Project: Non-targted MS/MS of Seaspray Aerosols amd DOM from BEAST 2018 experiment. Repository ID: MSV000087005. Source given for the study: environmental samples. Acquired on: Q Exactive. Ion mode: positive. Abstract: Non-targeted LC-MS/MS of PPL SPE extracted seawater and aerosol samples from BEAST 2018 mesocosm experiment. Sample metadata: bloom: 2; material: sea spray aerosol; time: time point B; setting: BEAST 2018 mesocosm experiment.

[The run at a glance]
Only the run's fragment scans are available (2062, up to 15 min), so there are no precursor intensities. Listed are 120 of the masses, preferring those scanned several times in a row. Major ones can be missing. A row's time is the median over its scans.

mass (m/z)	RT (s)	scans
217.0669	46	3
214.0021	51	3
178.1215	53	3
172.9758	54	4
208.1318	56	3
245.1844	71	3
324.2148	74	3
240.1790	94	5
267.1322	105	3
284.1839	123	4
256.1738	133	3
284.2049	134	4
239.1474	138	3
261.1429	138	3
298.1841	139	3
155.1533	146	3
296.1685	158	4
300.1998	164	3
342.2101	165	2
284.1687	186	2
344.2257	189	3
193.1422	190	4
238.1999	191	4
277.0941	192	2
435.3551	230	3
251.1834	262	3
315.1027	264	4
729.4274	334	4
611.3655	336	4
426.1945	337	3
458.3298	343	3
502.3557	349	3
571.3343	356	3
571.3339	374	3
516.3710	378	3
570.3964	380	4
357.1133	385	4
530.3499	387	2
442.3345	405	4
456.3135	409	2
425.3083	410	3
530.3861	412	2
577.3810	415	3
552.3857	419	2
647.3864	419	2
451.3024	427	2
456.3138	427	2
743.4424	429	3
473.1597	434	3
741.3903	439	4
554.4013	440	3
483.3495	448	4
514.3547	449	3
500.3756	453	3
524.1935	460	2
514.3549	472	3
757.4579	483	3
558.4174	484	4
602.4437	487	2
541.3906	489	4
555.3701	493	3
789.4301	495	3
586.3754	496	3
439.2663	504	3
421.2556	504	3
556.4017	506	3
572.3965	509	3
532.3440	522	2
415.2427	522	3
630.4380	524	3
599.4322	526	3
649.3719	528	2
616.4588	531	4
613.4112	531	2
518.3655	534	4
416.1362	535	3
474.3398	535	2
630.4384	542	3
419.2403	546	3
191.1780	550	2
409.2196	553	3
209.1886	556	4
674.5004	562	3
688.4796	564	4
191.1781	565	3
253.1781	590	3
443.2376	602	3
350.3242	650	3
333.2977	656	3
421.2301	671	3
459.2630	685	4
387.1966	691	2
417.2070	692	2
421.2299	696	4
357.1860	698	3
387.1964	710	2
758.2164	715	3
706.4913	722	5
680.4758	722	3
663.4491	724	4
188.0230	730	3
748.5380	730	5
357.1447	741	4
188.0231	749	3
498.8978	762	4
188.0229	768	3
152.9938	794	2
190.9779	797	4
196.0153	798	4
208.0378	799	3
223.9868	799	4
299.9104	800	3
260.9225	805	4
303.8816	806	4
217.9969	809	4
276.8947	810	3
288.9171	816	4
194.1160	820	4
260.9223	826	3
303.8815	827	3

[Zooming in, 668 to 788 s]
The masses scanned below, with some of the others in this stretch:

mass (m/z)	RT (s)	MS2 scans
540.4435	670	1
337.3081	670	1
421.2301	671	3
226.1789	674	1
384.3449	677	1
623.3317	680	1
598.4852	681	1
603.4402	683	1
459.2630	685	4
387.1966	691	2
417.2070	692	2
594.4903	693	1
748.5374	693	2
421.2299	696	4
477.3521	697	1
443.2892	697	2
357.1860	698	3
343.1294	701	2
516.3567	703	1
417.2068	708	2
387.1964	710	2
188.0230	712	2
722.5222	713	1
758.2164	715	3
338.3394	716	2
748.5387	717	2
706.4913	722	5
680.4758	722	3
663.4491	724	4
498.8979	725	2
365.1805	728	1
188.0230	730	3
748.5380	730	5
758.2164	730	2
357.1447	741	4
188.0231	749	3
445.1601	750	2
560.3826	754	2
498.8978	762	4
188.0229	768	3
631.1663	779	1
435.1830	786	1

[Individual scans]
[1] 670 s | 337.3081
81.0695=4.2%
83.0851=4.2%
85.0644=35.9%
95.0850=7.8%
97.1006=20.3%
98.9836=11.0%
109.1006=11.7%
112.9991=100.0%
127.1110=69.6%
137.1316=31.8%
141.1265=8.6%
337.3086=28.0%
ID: The ion is C22H41O2+.
Annotated peaks:
  m/z 337.3086 C22H41O2+ (precursor)
  m/z 141.1265 C9H17O+
  m/z 137.1316 C10H17+
  m/z 127.1110 C8H15O+
  m/z 109.1006 C8H13+
  m/z 97.1006 C7H13+
  m/z 95.0850 C7H11+
  m/z 85.0644 C5H9O+
  m/z 83.0851 C6H11+
  m/z 81.0695 C6H9+

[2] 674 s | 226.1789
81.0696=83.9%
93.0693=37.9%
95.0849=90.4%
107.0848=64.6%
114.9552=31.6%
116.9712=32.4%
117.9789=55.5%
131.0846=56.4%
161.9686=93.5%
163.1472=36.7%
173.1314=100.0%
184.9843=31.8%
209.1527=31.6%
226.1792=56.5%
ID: Likely formula C13H23NO2 ([M+H]+, ion C13H24NO2+).
Annotated peaks:
  m/z 226.1792 C13H24NO2+ (precursor)
  m/z 209.1527 C13H21O2+
  m/z 173.1314 C13H17+
  m/z 163.1472 C12H19+
  m/z 131.0846 C10H11+
  m/z 107.0848 C8H11+
  m/z 95.0849 C7H11+
  m/z 93.0693 C7H9+
  m/z 81.0696 C6H9+

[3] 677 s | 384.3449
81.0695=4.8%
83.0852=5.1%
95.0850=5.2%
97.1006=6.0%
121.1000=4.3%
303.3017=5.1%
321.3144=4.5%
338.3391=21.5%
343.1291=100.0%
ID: Ion formula probably C23H46NO3+. The call may need more than this one scan. Much of the strong signal is not assigned to this ion.

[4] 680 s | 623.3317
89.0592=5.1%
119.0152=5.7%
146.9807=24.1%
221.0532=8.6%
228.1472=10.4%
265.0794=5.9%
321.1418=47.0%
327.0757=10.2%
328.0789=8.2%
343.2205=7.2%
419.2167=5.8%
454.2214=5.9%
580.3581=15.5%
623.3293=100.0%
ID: Low-mass fragments fit 89.0592 C4H9O2+. Formula: undetermined. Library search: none.

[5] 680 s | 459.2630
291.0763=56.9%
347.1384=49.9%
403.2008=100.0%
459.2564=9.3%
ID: Ion formula probably C27H40O4P+.
Annotated peaks:
  m/z 403.2008 C23H32O4P+
  m/z 347.1384 C19H24O4P+
  m/z 291.0763 C15H16O4P+

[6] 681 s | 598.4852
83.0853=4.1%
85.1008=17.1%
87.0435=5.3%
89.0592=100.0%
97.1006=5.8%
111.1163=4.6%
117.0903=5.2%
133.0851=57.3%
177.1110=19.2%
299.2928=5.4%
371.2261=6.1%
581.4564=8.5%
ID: [M+NH4]+ of C31H64O9; a weak lead is CCCCCCCCCCCCCCCOCCOCCOCCOCCOCCOCCOCCOCCO or something close to it.
Annotated peaks:
  m/z 371.2261 C16H35O9+
  m/z 299.2928 C19H39O2+
  m/z 117.0903 C6H13O2+
  m/z 111.1163 C8H15+
  m/z 97.1006 C7H13+
  m/z 87.0435 C4H7O2+
  m/z 85.1008 C6H13+
  m/z 83.0853 C6H11+

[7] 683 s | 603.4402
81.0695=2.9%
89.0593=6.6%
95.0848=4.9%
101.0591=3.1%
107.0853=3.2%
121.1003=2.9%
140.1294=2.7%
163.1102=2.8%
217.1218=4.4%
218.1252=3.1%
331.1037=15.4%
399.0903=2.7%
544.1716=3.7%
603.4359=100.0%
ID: Elutes with scan 6, and the two masses fit one molecule, C31H64O9, as [M+NH4]+ there and [M+Na]+ here. Without that clue: Low-mass fragments fit 163.1102 C11H15O+, 121.1003 C9H13+, 101.0591 C5H9O2+, 95.0848 C7H11+, 89.0593 C4H9O2+, 81.0695 C6H9+. Commonly read as 89.0593 (polyethylene glycol unit), though other structures fit. Formula: undetermined. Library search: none.

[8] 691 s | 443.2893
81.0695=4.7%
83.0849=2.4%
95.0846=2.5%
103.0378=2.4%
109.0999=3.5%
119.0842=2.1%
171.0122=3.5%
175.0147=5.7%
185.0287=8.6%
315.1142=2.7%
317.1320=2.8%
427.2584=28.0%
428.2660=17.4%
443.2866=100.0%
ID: Low-mass fragments fit 95.0846 C7H11+, 83.0849 C6H11+, 81.0695 C6H9+. Formula: undetermined. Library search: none.

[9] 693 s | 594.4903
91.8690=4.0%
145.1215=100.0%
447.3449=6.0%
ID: Low-mass fragments fit 145.1215 C8H17O2+. Candidate ion formulas, none certain: C32H68NO8+, score 0.52. If right, neutral C32H64O8, [M+NH4]+. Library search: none.

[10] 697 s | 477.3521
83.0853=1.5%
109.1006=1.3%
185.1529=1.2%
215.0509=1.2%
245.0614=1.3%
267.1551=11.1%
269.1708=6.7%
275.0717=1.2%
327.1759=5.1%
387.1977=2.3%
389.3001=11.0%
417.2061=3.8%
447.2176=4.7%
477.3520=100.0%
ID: Low-mass fragments fit 109.1006 C8H13+, 83.0853 C6H11+. Formula: undetermined. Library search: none.

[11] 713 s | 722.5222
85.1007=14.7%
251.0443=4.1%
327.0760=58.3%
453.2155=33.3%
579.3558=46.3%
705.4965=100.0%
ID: Ion formula probably C45H73NO4P+.
Annotated peaks:
  m/z 705.4965 C45H70O4P+
  m/z 579.3558 C36H52O4P+
  m/z 453.2155 C27H34O4P+
  m/z 327.0760 C18H16O4P+
  m/z 251.0443 C12H12O4P+
  m/z 85.1007 C6H13+
Ranked candidates for C45H69O4P [M+NH4]+:
  tris(4-nonylphenyl) phosphate, CCCCCCCCCc1ccc(OP(=O)(Oc2ccc(CCCCCCCCC)cc2)Oc2ccc(CCCCCCCCC)cc2)cc1: 20%
  tris(2-nonylphenyl) phosphate, CCCCCCCCCc1ccccc1OP(=O)(Oc1ccccc1CCCCCCCCC)Oc1ccccc1CCCCCCCCC: 5%
  (3-nonylphenyl) bis(4-nonylphenyl) phosphate, CCCCCCCCCc1ccc(OP(=O)(Oc2ccc(CCCCCCCCC)cc2)Oc2cccc(CCCCCCCCC)c2)cc1: 3%
  CC(C)CCCCCCc1ccc(OP(=O)(Oc2ccc(CCCCCCC(C)C)cc2)Oc2ccc(CCCCCCC(C)C)cc2)cc1 (in silico): 3%
  not listed: 69%

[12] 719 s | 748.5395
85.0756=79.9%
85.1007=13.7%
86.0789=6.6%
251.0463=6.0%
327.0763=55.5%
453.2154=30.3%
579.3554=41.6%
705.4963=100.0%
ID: Low-mass fragments fit 85.1007 C6H13+, 85.0756 C4H9N2+. Formula: undetermined. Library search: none.

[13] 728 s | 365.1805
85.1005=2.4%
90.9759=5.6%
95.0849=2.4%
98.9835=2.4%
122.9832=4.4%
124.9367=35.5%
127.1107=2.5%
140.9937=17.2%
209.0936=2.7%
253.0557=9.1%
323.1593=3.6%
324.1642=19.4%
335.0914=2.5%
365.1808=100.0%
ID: Low-mass fragments fit 127.1107 C8H15O+, 95.0849 C7H11+, 85.1005 C6H13+. Formula: undetermined. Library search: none.

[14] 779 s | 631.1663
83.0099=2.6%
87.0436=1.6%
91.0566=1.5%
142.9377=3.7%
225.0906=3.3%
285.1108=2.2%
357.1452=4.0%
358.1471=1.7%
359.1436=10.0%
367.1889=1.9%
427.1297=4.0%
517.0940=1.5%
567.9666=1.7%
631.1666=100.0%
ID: Low-mass fragments fit 87.0436 C4H7O2+. Formula: undetermined. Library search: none.

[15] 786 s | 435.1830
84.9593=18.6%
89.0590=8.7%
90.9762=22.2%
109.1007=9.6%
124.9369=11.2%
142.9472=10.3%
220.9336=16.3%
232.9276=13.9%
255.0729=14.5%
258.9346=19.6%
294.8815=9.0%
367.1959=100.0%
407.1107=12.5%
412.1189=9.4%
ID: Low-mass fragments fit 109.1007 C8H13+, 89.0590 C4H9O2+. Formula: undetermined. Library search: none.

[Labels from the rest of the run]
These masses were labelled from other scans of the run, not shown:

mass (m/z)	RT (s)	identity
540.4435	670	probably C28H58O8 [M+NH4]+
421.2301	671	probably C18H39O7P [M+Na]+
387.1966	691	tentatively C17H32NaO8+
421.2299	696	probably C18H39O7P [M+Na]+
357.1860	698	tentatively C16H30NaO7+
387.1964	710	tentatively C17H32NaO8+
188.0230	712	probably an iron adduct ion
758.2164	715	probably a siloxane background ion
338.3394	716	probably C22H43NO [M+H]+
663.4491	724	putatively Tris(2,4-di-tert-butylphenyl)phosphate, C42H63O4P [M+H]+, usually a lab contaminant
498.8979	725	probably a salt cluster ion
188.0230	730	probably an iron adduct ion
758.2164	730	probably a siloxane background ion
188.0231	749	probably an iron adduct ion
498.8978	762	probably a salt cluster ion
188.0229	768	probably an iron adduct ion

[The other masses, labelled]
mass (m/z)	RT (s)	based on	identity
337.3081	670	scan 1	C22H41O2+
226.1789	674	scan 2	probably C13H23NO2 [M+H]+
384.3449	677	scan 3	tentatively C23H46NO3+ (the spectrum may be mixed)
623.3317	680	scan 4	unassigned
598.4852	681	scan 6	tentatively CCCCCCCCCCCCCCCOCCOCCOCCOCCOCCOCCOCCOCCO or an isomer, C31H64O9 [M+NH4]+, usually a lab contaminant
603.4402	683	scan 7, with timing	probably [M+Na]+ of the molecule that gives 598.4852 (tentatively CCCCCCCCCCCCCCCOCCOCCOCCOCCOCCOCCOCCOCCO or an isomer), usually a lab contaminant
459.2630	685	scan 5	tentatively C27H40O4P+
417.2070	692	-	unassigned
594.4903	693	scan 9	unassigned
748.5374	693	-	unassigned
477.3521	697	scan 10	unassigned
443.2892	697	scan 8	unassigned
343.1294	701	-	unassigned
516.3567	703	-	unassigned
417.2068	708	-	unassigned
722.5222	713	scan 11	tentatively C45H73NO4P+
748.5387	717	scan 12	unassigned
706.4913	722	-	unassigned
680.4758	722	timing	probably [M+NH4]+ of the molecule that gives 663.4491 (putatively Tris(2,4-di-tert-butylphenyl)phosphate), usually a lab contaminant
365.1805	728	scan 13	unassigned
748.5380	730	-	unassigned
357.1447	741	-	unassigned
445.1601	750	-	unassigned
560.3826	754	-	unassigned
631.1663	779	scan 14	unassigned
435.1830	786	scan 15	unassigned

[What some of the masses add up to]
- At 681 s, 2 masses probably come from one molecule, tentatively CCCCCCCCCCCCCCCOCCOCCOCCOCCOCCOCCOCCOCCO or an isomer (C31H64O9), usually a lab contaminant: 598.4852 [M+NH4]+ and 603.4402 [M+Na]+.
- At 724 s, 2 masses probably come from one molecule, putatively Tris(2,4-di-tert-butylphenyl)phosphate (C42H63O4P), usually a lab contaminant: 663.4491 [M+H]+ and 680.4758 [M+NH4]+.